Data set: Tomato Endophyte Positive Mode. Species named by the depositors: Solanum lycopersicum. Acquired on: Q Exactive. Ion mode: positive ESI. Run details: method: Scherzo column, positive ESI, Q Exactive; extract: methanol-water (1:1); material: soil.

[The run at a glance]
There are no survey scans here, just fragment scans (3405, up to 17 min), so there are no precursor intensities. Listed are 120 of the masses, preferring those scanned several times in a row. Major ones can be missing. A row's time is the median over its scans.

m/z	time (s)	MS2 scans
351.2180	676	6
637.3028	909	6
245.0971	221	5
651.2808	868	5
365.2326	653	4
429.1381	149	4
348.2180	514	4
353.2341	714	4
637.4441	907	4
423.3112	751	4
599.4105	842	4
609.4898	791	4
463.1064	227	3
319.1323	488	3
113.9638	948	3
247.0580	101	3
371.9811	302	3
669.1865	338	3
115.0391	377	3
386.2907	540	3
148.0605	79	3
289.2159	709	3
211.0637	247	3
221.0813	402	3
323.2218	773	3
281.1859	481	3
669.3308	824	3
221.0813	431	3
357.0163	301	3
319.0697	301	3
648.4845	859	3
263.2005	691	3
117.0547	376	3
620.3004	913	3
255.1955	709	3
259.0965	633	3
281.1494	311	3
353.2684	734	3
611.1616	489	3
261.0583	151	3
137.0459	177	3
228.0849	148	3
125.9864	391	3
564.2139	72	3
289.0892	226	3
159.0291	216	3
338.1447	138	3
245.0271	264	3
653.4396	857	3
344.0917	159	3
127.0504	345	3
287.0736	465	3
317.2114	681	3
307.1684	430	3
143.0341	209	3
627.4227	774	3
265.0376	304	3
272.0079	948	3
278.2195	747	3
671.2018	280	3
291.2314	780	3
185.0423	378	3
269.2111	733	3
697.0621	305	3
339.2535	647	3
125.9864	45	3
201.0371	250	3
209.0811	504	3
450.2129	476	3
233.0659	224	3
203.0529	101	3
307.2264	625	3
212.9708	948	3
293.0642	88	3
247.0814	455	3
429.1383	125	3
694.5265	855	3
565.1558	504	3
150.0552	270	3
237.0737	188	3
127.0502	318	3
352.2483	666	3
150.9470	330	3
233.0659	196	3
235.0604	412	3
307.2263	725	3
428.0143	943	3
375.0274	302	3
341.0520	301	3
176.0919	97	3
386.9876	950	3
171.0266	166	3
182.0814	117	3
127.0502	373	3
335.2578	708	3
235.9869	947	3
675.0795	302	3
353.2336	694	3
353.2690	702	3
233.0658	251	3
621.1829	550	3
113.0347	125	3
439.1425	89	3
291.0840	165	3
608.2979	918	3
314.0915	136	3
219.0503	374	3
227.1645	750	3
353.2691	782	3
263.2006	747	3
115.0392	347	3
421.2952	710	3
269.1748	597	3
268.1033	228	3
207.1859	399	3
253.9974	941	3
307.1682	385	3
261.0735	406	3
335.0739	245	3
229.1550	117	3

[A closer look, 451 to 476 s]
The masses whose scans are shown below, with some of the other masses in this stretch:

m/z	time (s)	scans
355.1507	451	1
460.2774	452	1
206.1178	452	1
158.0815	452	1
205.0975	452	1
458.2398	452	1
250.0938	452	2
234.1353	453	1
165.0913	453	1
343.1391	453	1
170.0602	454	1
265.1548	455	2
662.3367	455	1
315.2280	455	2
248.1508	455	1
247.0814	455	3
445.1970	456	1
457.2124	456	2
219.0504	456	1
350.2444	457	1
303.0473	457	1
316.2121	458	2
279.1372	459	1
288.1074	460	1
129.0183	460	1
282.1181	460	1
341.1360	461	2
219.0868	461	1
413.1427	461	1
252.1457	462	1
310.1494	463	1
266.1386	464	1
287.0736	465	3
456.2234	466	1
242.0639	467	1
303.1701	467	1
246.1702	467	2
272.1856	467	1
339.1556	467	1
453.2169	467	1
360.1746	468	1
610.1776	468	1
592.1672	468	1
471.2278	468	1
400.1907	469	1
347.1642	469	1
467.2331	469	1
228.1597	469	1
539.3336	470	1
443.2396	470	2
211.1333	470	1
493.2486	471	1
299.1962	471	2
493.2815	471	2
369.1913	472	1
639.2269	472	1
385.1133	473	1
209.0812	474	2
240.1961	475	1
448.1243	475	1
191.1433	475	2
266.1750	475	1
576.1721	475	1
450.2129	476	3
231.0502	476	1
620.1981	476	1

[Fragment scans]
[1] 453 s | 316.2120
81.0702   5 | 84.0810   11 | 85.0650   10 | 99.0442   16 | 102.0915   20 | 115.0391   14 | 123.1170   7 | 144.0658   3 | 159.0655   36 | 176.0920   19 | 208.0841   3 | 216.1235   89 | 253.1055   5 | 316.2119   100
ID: [M+H]+ of C16H29NO5; best candidate, uncertain: COC(=O)CCC(=O)OCCN1C(C)(C)CC(O)CC1(C)C.
Peak formulas, by exact mass: 316.2119 precursor | 216.1235 C10H18NO4+ (loss of C6H12O) | 176.0920 C7H14NO4+ (loss of C9H16O) | 159.0655 C7H11O4+ (loss of C9H19NO) | 123.1170 C9H15+ (loss of C7H15NO5) | 115.0391 C5H7O3+ | 102.0915 C5H12NO+ | 99.0442 C5H7O2+ | 85.0650 C5H9O+ | 84.0810 C5H10N+ | 81.0702 C6H9+
Structure candidates for C16H29NO5 [M+H]+, most likely first: COC(=O)CCC(=O)OCCN1C(C)(C)CC(O)CC1(C)C: 0.65 | C=C(CC(=O)OC)OOCCN1C(C)(C)CC(O)CC1(C)C: 0.06 | COC(=O)CCC(=O)OCCN1C(C)(C)CCC(O)C1(C)C: 0.03 | not listed: 0.26

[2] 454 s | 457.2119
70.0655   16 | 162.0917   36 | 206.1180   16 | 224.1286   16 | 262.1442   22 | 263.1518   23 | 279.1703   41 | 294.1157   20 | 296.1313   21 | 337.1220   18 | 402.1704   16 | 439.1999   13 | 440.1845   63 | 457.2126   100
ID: Tentative formulas, best first: C20H33N4O6S+ 0.79. If C20H33N4O6S+: assigned product ions: 440.1845 C20H30N3O6S+, 439.1999 C20H31N4O5S+, 402.1704 C17H28N3O6S+, 337.1220 C16H21N2O4S+, 296.1313 C15H22NO3S+, 294.1157 C15H20NO3S+, 279.1703 C15H23N2O3+, 262.1442 C15H20NO3+, 224.1286 C12H18NO3+, 206.1180 C12H16NO2+, 162.0917 C10H12NO+, 70.0655 C4H8N+. Mass differences fit NH3 to 440.1845.

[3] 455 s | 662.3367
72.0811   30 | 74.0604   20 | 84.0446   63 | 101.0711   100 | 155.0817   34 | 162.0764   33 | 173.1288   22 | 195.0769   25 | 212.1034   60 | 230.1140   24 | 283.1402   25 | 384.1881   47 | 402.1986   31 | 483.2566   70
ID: Best ion formula, uncertain: C27H48N7O12+. Likely class: Carboxylic acids and derivatives.
Peak formulas, by exact mass: 230.1140 C9H16N3O4+ | 212.1034 C9H14N3O3+ | 195.0769 C9H11N2O3+ | 173.1288 C8H17N2O2+ | 162.0764 C6H12NO4+ | 155.0817 C7H11N2O2+ | 101.0711 C4H9N2O+ | 84.0446 C4H6NO+ | 74.0604 C3H8NO+ | 72.0811 C4H10N+

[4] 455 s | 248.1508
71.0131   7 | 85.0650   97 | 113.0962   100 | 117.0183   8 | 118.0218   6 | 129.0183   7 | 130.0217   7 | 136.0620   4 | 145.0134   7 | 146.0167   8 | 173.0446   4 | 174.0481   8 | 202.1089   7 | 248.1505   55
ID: Small ions: 113.0962 C7H13O+, 85.0650 C5H9O+, 71.0131 C3H3O2+.

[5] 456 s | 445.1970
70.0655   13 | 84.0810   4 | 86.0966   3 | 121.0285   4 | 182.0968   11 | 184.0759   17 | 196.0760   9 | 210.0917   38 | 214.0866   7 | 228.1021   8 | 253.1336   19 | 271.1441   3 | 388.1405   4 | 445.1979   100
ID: Tentative formulas, best first: C23H29N2O7+ 0.65. The first would be C23H28N2O7 as [M+H]+. If C23H29N2O7+: fragments: 388.1405 C20H22NO7+, 271.1441 C16H19N2O2+, 253.1336 C16H17N2O+, 228.1021 C14H14NO2+, 214.0866 C13H12NO2+, 210.0917 C14H12NO+, 196.0760 C13H10NO+, 184.0759 C12H10NO+, 182.0968 C13H12N+, 121.0285 C7H5O2+, 86.0966 C5H12N+, 84.0810 C5H10N+, 70.0655 C4H8N+.

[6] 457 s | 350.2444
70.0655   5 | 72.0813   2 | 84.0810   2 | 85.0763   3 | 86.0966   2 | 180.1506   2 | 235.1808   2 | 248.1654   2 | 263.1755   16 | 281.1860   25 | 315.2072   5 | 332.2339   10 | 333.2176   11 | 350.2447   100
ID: Likely formula C19H31N3O3 ([M+H]+, ion C19H32N3O3+).
Peak formulas, by exact mass: 350.2447 precursor | 333.2176 C19H29N2O3+ (loss of NH3) | 332.2339 C19H30N3O2+ (loss of H2O) | 315.2072 C19H27N2O2+ (loss of H2O + NH3) | 281.1860 C15H25N2O3+ (loss of C4H7N) | 263.1755 C15H23N2O2+ (loss of C4H9NO) | 248.1654 C15H22NO2+ (loss of C4H10N2O) | 235.1808 C14H23N2O+ (loss of C5H9NO2) | 180.1506 C10H18N3+ (loss of C9H14O3) | 86.0966 C5H12N+ | 85.0763 C4H9N2+ | 84.0810 C5H10N+ | 72.0813 C4H10N+ | 70.0655 C4H8N+

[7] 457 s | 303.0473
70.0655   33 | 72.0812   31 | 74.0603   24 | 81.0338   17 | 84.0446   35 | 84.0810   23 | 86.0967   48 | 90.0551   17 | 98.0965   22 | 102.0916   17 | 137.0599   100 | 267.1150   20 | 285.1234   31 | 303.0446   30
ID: Tentative formulas, best first: C11H15N2O4S2+ 0.38. Small ions: 102.0916 C5H12NO+, 98.0965 C6H12N+, 90.0551 C3H8NO2+, 86.0967 C5H12N+, 84.0810 C5H10N+, 84.0446 C4H6NO+, 81.0338 C5H5O+, 74.0603 C3H8NO+, 72.0812 C4H10N+, 70.0655 C4H8N+. Possible markers: 86.0967 (leucine or isoleucine immonium), 84.0810 (lysine or pipecolate immonium), 84.0446 (glutamate or glutamine fragment).

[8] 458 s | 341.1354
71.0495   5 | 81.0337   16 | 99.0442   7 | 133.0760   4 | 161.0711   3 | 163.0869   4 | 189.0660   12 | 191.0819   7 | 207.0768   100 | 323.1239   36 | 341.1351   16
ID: Likely formula C15H20N2O7 ([M+H]+, ion C15H21N2O7+).
Peak formulas, by exact mass: 341.1351 precursor | 323.1239 C15H19N2O6+ (loss of H2O) | 207.0768 C10H11N2O3+ (loss of C5H10O4) | 191.0819 C10H11N2O2+ (loss of C5H10O5) | 189.0660 C10H9N2O2+ (loss of C5H12O5) | 99.0442 C5H7O2+ | 81.0337 C5H5O+ | 71.0495 C4H7O+

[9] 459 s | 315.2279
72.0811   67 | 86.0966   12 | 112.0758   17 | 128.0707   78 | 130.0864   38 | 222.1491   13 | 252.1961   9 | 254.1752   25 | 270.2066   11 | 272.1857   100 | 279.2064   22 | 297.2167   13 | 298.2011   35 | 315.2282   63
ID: Ion formula C16H31N2O4+; adduct and structure open.
Peak formulas, by exact mass: 315.2282 precursor | 298.2011 C16H28NO4+ (loss of NH3) | 297.2167 C16H29N2O3+ (loss of H2O) | 279.2064 C16H27N2O2+ (loss of 2 H2O) | 272.1857 C14H26NO4+ (loss of C2H5N) | 270.2066 C15H28NO3+ (loss of CH3NO) | 254.1752 C14H24NO3+ (loss of C2H7NO) | 252.1961 C15H26NO2+ (loss of CH5NO2) | 222.1491 C13H20NO2+ | 130.0864 C6H12NO2+ (loss of C10H19NO2) | 128.0707 C6H10NO2+ (loss of C10H21NO2) | 112.0758 C6H10NO+ | 86.0966 C5H12N+ | 72.0811 C4H10N+

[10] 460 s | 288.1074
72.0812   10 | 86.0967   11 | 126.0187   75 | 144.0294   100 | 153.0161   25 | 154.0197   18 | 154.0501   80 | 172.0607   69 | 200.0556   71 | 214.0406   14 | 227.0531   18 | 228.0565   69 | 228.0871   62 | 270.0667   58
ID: Tentative formulas, best first: C12H18NO7+ 0.34. Mass differences fit C2H4O2 to 228.0871. Small ions: 154.0501 C7H8NO3+, 126.0187 C5H4NO3+, 86.0967 C5H12N+, 72.0812 C4H10N+.

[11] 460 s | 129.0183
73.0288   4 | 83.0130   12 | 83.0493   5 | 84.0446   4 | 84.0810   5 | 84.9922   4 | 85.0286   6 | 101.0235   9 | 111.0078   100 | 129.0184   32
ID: Likely formula C5H4O4 ([M+H]+, ion C5H5O4+).
Peak formulas, by exact mass: 129.0184 precursor | 111.0078 C5H3O3+ (loss of H2O) | 101.0235 C4H5O3+ (loss of CO) | 85.0286 C4H5O2+ (loss of CO2) | 83.0130 C4H3O2+ (loss of CH2O2) | 73.0288 C3H5O2+ (loss of C2O2)

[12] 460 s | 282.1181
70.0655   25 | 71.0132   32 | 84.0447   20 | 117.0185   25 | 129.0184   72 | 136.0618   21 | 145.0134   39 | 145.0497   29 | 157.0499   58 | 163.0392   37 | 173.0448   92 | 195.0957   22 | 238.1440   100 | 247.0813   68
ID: Best ion formula, uncertain: C10H20NO8+. This scan alone may not settle the call.
Peak formulas, by exact mass: 247.0813 C10H15O7+ (loss of H2O + NH3) | 173.0448 C7H9O5+ | 163.0392 C9H7O3+ | 157.0499 C7H9O4+ | 145.0497 C6H9O4+ (loss of C4H11NO4) | 145.0134 C5H5O5+ | 129.0184 C5H5O4+ | 117.0185 C4H5O4+ (loss of C6H15NO4) | 71.0132 C3H3O2+

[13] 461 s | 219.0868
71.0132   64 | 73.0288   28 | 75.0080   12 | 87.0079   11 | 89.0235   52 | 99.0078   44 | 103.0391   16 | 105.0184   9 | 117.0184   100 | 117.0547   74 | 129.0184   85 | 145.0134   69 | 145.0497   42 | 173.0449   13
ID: Likely formula C9H14O6 ([M+H]+, ion C9H15O6+).
Peak formulas, by exact mass: 173.0449 C7H9O5+ (loss of C2H6O) | 145.0497 C6H9O4+ (loss of C3H6O2) | 145.0134 C5H5O5+ (loss of C4H10O) | 129.0184 C5H5O4+ (loss of C4H10O2) | 117.0547 C5H9O3+ (loss of C4H6O3) | 117.0184 C4H5O4+ (loss of C5H10O2) | 105.0184 C3H5O4+ (loss of C6H10O2) | 103.0391 C4H7O3+ (loss of C5H8O3) | 99.0078 C4H3O3+ (loss of C5H12O3) | 89.0235 C3H5O3+ (loss of C6H10O3) | 87.0079 C3H3O3+ (loss of C6H12O3) | 75.0080 C2H3O3+ (loss of C7H12O3) | 73.0288 C3H5O2+ (loss of C6H10O4) | 71.0132 C3H3O2+ (loss of C6H12O4)

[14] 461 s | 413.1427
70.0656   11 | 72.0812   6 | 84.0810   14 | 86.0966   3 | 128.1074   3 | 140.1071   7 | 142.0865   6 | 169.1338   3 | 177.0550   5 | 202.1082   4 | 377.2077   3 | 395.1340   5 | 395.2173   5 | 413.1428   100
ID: Tentative formulas, best first: C19H24F2N2O4P+ 0.62; C15H21N6O8+ 0.10. The first would be C19H23F2N2O4P as [M+H]+. If C19H24F2N2O4P+: fragments: 395.1340 C19H22F2N2O3P+, 169.1338 C9H17N2O+, 140.1071 C8H14NO+, 128.1074 C7H14NO+, 86.0966 C5H12N+, 84.0810 C5H10N+, 72.0812 C4H10N+, 70.0656 C4H8N+.

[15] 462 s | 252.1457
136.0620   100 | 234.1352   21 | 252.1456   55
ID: Likely formula C11H17N5O2 ([M+H]+, ion C11H18N5O2+). Likely class: Imidazopyrimidines.
Peak formulas, by exact mass: 252.1456 precursor | 234.1352 C11H16N5O+ (loss of H2O) | 136.0620 C5H6N5+ (loss of C6H12O2)

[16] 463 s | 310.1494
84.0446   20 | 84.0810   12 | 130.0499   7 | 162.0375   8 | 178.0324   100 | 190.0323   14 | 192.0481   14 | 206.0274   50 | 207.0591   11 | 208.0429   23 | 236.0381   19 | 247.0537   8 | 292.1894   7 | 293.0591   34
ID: Small ions: 130.0499 C5H8NO3+, 84.0810 C5H10N+, 84.0446 C4H6NO+. Possible markers: 84.0446 (glutamate or glutamine fragment).

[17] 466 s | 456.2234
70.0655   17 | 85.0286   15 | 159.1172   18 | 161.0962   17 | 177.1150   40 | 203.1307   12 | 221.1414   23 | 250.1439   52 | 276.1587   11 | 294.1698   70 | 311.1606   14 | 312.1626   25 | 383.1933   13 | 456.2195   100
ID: Mass differences fit C6H10O5 to 294.1698. Small ions: 159.1172 C12H15+, 85.0286 C4H5O2+, 70.0655 C4H8N+. Possible markers: 70.0655 (proline immonium).

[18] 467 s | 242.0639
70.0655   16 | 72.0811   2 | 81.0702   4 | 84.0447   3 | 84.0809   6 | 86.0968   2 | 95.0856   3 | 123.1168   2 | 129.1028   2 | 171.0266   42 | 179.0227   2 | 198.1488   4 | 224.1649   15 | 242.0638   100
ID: Likely formula C8H13NO6 ([M+Na]+, ion C8H13NNaO6+). Likely class: Carboxylic acids and derivatives. Another ion of the same compound would help confirm this.
Peak formulas, by exact mass: 242.0638 precursor | 171.0266 C5H8NaO5+ (loss of C3H5NO) | 95.0856 C7H11+ (loss of CH2NNaO6) | 86.0968 C5H12N+ (loss of C3HNaO6) | 84.0809 C5H10N+ (loss of C3H3NaO6) | 84.0447 C4H6NO+ (loss of C4H7NaO5) | 81.0702 C6H9+ (loss of C2H4NNaO6) | 72.0811 C4H10N+ (loss of C4H3NaO6) | 70.0655 C4H8N+ (loss of C4H5NaO6)

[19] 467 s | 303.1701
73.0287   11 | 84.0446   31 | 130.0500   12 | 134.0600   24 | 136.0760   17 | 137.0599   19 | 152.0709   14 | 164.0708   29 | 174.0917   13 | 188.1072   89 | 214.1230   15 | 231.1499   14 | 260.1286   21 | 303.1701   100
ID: Best ion formula, uncertain: C17H23N2O3+. This scan alone may not settle the call.
Peak formulas, by exact mass: 303.1701 precursor | 260.1286 C15H18NO3+ (loss of C2H5N) | 231.1499 C14H19N2O+ (loss of C3H4O2) | 214.1230 C14H16NO+ (loss of C3H7NO2) | 188.1072 C12H14NO+ (loss of C5H9NO2) | 174.0917 C11H12NO+ (loss of C6H11NO2) | 164.0708 C9H10NO2+ (loss of C8H13NO) | 152.0709 C8H10NO2+ (loss of C9H13NO) | 137.0599 C8H9O2+ (loss of C9H14N2O) | 136.0760 C8H10NO+ (loss of C9H13NO2) | 134.0600 C8H8NO+ (loss of C9H15NO2) | 130.0500 C5H8NO3+ (loss of C12H15N) | 84.0446 C4H6NO+ | 73.0287 C3H5O2+

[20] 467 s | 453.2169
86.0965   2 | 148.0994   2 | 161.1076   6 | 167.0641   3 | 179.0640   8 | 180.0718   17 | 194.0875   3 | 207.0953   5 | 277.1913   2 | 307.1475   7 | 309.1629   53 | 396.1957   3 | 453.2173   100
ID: Tentative formulas, best first: C21H33N4O5S+ 0.14. Small ions: 161.1076 C10H13N2+.

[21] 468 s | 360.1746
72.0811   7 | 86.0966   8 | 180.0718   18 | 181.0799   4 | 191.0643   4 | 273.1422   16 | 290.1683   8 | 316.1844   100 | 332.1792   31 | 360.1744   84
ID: Tentative formulas, best first: C19H26N3O2S+ 0.77. The first would be C19H25N3O2S as [M+H]+. If C19H26N3O2S+: fragments: 332.1792 C18H26N3OS+, 316.1844 C18H26N3S+, 290.1683 C16H24N3S+, 273.1422 C16H21N2S+, 181.0799 C9H13N2S+, 86.0966 C5H12N+, 72.0811 C4H10N+. Mass differences fit CO to 332.1792, CO2 to 316.1844.

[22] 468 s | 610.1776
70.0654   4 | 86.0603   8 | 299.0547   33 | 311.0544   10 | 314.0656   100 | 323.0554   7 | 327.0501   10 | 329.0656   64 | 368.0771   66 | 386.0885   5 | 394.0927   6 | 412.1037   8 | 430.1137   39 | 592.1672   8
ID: Ion formula C27H32NO15+; adduct and structure open.
Peak formulas, by exact mass: 592.1672 C27H30NO14+ (loss of H2O) | 430.1137 C21H20NO9+ (loss of C6H12O6) | 412.1037 C21H18NO8+ (loss of C6H14O7) | 386.0885 C19H16NO8+ | 368.0771 C19H14NO7+ | 329.0656 C17H13O7+ | 327.0501 C17H11O7+ | 323.0554 C18H11O6+ | 314.0656 C16H12NO6+ | 311.0544 C17H11O6+ | 299.0547 C16H11O6+ | 86.0603 C4H8NO+

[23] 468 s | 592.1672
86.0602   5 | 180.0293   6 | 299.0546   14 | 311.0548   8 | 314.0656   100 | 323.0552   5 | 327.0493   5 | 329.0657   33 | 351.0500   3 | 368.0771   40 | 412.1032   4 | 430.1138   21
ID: Best ion formula, uncertain: C27H30NO14+.
Peak formulas, by exact mass: 430.1138 C21H20NO9+ (loss of C6H10O5) | 412.1032 C21H18NO8+ (loss of C6H12O6) | 368.0771 C19H14NO7+ | 329.0657 C17H13O7+ | 327.0493 C17H11O7+ | 323.0552 C18H11O6+ | 314.0656 C16H12NO6+ | 311.0548 C17H11O6+ | 299.0546 C16H11O6+ | 180.0293 C8H6NO4+ | 86.0602 C4H8NO+

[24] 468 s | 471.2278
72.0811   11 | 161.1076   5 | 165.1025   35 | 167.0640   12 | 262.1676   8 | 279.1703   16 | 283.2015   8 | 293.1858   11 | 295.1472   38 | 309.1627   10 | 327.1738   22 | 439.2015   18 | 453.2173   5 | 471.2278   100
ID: Tentative formulas, best first: C21H35N4O6S+ 0.50. Mass differences fit H2O to 453.2173, CH4O to 439.2015. Small ions: 165.1025 C9H13N2O+, 161.1076 C10H13N2+, 72.0811 C4H10N+.

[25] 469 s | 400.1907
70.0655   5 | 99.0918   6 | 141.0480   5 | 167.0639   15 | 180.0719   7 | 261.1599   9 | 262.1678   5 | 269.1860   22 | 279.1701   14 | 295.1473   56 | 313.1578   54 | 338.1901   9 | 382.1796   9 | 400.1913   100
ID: Likely formula C18H29N3O5S ([M+H]+, ion C18H30N3O5S+).
Peak formulas, by exact mass: 400.1913 precursor | 382.1796 C18H28N3O4S+ (loss of H2O) | 338.1901 C17H28N3O2S+ (loss of CH2O3) | 313.1578 C15H25N2O3S+ (loss of C3H5NO2) | 295.1473 C15H23N2O2S+ (loss of C3H7NO3) | 279.1701 C15H23N2O3+ (loss of C3H7NO2S) | 269.1860 C14H25N2O3+ (loss of C4H5NO2S) | 261.1599 C15H21N2O2+ (loss of C3H9NO3S) | 180.0719 C9H12N2S+• | 167.0639 C8H11N2S+ | 141.0480 C6H9N2S+ | 99.0918 C5H11N2+ | 70.0655 C4H8N+
Structure candidates for C18H29N3O5S [M+H]+, most likely first: Lenapenem, CNCCC(O)C1CC(SC2=C(C(=O)O)N3C(=O)C(C(C)O)C3C2C)CN1: 0.47 | not listed: 0.53

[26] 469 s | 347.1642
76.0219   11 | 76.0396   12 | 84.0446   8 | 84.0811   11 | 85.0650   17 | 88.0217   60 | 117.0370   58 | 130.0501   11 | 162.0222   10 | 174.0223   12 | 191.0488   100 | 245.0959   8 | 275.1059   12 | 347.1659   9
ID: Tentative formulas, best first: C15H27N2O5S+ 0.18. Small ions: 130.0501 C5H8NO3+, 85.0650 C5H9O+, 84.0811 C5H10N+, 84.0446 C4H6NO+, 76.0396 C2H6NO2+.

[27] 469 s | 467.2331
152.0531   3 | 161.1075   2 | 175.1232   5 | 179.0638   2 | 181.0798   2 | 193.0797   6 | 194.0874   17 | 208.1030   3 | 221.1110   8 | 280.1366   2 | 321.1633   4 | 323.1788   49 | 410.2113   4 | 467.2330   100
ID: Tentative formulas, best first: C22H35N4O5S+ 0.15.

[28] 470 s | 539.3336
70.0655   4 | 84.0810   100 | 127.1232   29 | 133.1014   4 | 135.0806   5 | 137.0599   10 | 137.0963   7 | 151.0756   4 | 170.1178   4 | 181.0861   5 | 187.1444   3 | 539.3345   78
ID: Best ion formula, uncertain: C28H47N2O8+.
Peak formulas, by exact mass: 539.3345 precursor | 181.0861 C10H13O3+ | 151.0756 C9H11O2+ | 137.0963 C9H13O+ | 137.0599 C8H9O2+ | 135.0806 C9H11O+ | 127.1232 C7H15N2+ | 84.0810 C5H10N+ | 70.0655 C4H8N+

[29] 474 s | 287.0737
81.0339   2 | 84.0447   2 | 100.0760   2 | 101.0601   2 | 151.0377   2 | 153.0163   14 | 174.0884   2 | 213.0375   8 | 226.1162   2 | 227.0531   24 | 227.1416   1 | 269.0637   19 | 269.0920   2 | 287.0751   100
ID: Likely formula C10H16O8 ([M+Na]+, ion C10H16NaO8+).
Peak formulas, by exact mass: 287.0751 precursor | 269.0637 C10H14NaO7+ (loss of H2O) | 227.0531 C8H12NaO6+ (loss of C2H4O2) | 213.0375 C7H10NaO6+ (loss of C3H6O2) | 153.0163 C5H6NaO4+ (loss of C5H10O4) | 151.0377 C6H8NaO3+ (loss of C4H8O5) | 101.0601 C5H9O2+ (loss of C5H7NaO6) | 81.0339 C5H5O+

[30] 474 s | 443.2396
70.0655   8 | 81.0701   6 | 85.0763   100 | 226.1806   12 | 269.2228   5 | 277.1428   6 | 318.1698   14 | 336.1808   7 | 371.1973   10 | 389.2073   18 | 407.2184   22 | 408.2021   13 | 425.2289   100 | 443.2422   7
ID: Tentative formulas, best first: C21H35N2O8+ 0.88. The first would be C21H34N2O8 as [M+H]+. If C21H35N2O8+: fragment formulas: 425.2289 C21H33N2O7+, 408.2021 C21H30NO7+, 407.2184 C21H31N2O6+, 389.2073 C21H29N2O5+, 371.1973 C21H27N2O4+, 336.1808 C18H26NO5+, 318.1698 C18H24NO4+, 277.1428 C16H21O4+, 269.2228 C15H29N2O2+, 226.1806 C13H24NO2+, 85.0763 C4H9N2+, 81.0701 C6H9+, 70.0655 C4H8N+. Mass differences fit H2O to 425.2289, H2O + NH3 to 408.2021, 2 H2O to 407.2184, 3 H2O to 389.2073.

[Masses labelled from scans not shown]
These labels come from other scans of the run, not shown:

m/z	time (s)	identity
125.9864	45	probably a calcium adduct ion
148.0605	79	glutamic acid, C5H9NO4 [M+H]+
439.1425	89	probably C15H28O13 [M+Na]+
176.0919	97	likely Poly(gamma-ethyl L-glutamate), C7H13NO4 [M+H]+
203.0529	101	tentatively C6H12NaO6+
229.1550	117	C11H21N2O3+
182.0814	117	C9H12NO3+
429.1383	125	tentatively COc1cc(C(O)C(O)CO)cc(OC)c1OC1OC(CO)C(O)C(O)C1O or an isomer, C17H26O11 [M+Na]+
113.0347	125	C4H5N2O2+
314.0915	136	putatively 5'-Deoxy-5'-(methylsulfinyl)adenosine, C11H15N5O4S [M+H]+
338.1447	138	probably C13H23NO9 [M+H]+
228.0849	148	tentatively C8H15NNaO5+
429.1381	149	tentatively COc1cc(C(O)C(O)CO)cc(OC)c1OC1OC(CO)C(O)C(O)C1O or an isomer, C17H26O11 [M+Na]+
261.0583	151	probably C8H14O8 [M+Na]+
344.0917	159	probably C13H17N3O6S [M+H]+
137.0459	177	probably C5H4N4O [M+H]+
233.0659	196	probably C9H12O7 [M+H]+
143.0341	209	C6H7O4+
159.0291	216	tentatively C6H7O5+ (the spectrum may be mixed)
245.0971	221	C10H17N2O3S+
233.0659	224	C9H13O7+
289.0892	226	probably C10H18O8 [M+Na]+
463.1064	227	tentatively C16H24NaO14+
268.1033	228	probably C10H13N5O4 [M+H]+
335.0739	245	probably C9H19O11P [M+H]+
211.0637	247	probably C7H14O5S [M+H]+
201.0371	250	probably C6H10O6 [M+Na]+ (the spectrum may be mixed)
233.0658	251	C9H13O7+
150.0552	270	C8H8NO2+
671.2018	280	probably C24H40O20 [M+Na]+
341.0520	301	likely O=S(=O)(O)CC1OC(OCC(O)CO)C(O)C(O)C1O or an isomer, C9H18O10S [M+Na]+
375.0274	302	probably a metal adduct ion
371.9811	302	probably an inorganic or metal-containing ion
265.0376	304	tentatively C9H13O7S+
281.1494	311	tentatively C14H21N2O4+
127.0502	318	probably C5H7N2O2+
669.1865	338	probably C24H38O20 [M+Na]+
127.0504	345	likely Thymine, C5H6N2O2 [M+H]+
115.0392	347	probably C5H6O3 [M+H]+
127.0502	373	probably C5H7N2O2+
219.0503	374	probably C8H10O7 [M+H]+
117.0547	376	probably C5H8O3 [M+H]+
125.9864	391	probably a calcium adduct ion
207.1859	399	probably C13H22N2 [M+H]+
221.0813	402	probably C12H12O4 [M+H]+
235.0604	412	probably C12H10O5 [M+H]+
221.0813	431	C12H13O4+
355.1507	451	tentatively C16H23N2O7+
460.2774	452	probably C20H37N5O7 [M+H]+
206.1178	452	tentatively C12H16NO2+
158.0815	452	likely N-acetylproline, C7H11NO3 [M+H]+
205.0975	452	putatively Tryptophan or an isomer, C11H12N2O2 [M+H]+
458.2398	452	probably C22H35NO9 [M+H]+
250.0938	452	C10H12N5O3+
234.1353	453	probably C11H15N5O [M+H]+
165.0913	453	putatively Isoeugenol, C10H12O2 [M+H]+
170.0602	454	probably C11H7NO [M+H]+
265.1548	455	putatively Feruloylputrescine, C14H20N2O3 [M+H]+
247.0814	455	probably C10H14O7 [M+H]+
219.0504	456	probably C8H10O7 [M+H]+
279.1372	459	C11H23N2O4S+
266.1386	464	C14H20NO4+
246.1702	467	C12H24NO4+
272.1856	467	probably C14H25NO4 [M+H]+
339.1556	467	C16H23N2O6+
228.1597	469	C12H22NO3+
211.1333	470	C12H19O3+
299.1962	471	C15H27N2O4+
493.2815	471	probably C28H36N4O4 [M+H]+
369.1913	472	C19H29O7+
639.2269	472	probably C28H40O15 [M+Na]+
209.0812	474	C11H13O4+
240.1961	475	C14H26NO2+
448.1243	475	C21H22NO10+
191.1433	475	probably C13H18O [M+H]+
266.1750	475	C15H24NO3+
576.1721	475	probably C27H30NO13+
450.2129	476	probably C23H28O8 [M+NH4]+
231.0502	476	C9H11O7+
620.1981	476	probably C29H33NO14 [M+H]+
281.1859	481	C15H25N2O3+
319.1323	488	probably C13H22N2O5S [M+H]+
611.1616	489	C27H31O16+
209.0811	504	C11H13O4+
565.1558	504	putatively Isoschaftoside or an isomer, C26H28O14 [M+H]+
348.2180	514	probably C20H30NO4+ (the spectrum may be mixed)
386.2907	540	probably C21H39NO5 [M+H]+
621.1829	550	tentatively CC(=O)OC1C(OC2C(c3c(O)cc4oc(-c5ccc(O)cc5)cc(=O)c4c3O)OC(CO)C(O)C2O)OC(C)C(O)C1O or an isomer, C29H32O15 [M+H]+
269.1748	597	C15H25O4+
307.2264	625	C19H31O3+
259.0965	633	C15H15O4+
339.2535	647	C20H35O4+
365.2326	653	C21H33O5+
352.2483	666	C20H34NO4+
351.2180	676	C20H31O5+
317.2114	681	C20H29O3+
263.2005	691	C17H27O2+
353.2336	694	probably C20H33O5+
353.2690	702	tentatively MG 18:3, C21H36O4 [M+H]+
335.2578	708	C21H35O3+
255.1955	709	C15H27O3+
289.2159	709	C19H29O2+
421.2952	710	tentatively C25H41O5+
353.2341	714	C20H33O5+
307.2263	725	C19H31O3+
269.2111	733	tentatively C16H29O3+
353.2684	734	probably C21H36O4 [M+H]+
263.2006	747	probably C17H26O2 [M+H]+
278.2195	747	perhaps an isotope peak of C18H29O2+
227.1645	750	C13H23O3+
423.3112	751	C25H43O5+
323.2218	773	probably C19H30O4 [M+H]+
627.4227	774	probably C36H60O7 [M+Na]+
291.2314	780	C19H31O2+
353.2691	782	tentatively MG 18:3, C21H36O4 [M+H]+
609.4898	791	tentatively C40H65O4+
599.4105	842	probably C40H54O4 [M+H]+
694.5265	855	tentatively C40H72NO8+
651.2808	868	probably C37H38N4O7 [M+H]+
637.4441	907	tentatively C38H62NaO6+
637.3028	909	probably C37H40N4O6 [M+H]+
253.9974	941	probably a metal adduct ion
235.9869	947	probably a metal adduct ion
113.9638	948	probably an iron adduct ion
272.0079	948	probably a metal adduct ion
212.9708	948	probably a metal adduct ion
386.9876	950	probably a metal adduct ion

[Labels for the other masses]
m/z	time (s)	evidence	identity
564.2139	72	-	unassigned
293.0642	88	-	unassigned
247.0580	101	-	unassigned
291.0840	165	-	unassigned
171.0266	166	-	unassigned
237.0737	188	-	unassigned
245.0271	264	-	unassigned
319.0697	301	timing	probably [M+H]+ of the molecule that gives 341.0520 (likely O=S(=O)(O)CC1OC(OCC(O)CO)C(O)C(O)C1O or an isomer)
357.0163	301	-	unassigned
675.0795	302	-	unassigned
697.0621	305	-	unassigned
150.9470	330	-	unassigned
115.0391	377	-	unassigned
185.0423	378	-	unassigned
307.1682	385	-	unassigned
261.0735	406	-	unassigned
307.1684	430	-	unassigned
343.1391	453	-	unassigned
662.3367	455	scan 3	tentatively C27H48N7O12+
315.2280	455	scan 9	C16H31N2O4+
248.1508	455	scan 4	unassigned
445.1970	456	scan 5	unassigned
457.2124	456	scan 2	unassigned
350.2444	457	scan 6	probably C19H31N3O3 [M+H]+
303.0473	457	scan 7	unassigned
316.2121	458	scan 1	tentatively COC(=O)CCC(=O)OCCN1C(C)(C)CC(O)CC1(C)C, C16H29NO5 [M+H]+, usually a lab contaminant
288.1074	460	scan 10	unassigned
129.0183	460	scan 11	probably C5H4O4 [M+H]+
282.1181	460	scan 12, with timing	probably [M+NH4]+ of the molecule that gives 287.0736 (C10H16O8)
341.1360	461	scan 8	probably C15H20N2O7 [M+H]+
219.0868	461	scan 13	probably C9H14O6 [M+H]+
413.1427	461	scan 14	unassigned
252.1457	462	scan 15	probably C11H17N5O2 [M+H]+
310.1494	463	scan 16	unassigned
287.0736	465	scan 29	probably C10H16O8 [M+Na]+
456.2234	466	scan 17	unassigned
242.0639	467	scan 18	probably C8H13NO6 [M+Na]+
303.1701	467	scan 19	tentatively C17H23N2O3+
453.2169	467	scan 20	unassigned
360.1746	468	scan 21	unassigned
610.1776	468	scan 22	C27H32NO15+
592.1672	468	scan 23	tentatively C27H30NO14+
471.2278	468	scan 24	unassigned
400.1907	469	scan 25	probably C18H29N3O5S [M+H]+
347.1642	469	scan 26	unassigned
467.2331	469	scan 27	unassigned
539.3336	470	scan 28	tentatively C28H47N2O8+
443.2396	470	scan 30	unassigned
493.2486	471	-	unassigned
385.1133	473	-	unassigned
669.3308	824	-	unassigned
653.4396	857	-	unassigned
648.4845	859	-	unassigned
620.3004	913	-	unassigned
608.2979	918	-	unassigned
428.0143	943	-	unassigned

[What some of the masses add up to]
- At 301 s, 2 masses probably come from one molecule, likely O=S(=O)(O)CC1OC(OCC(O)CO)C(O)C(O)C1O or an isomer (C9H18O10S): 341.0520 [M+Na]+ and 319.0697 [M+H]+.
- At 465 s, 2 masses probably come from one molecule, C10H16O8: 287.0736 [M+Na]+ and 282.1181 [M+NH4]+.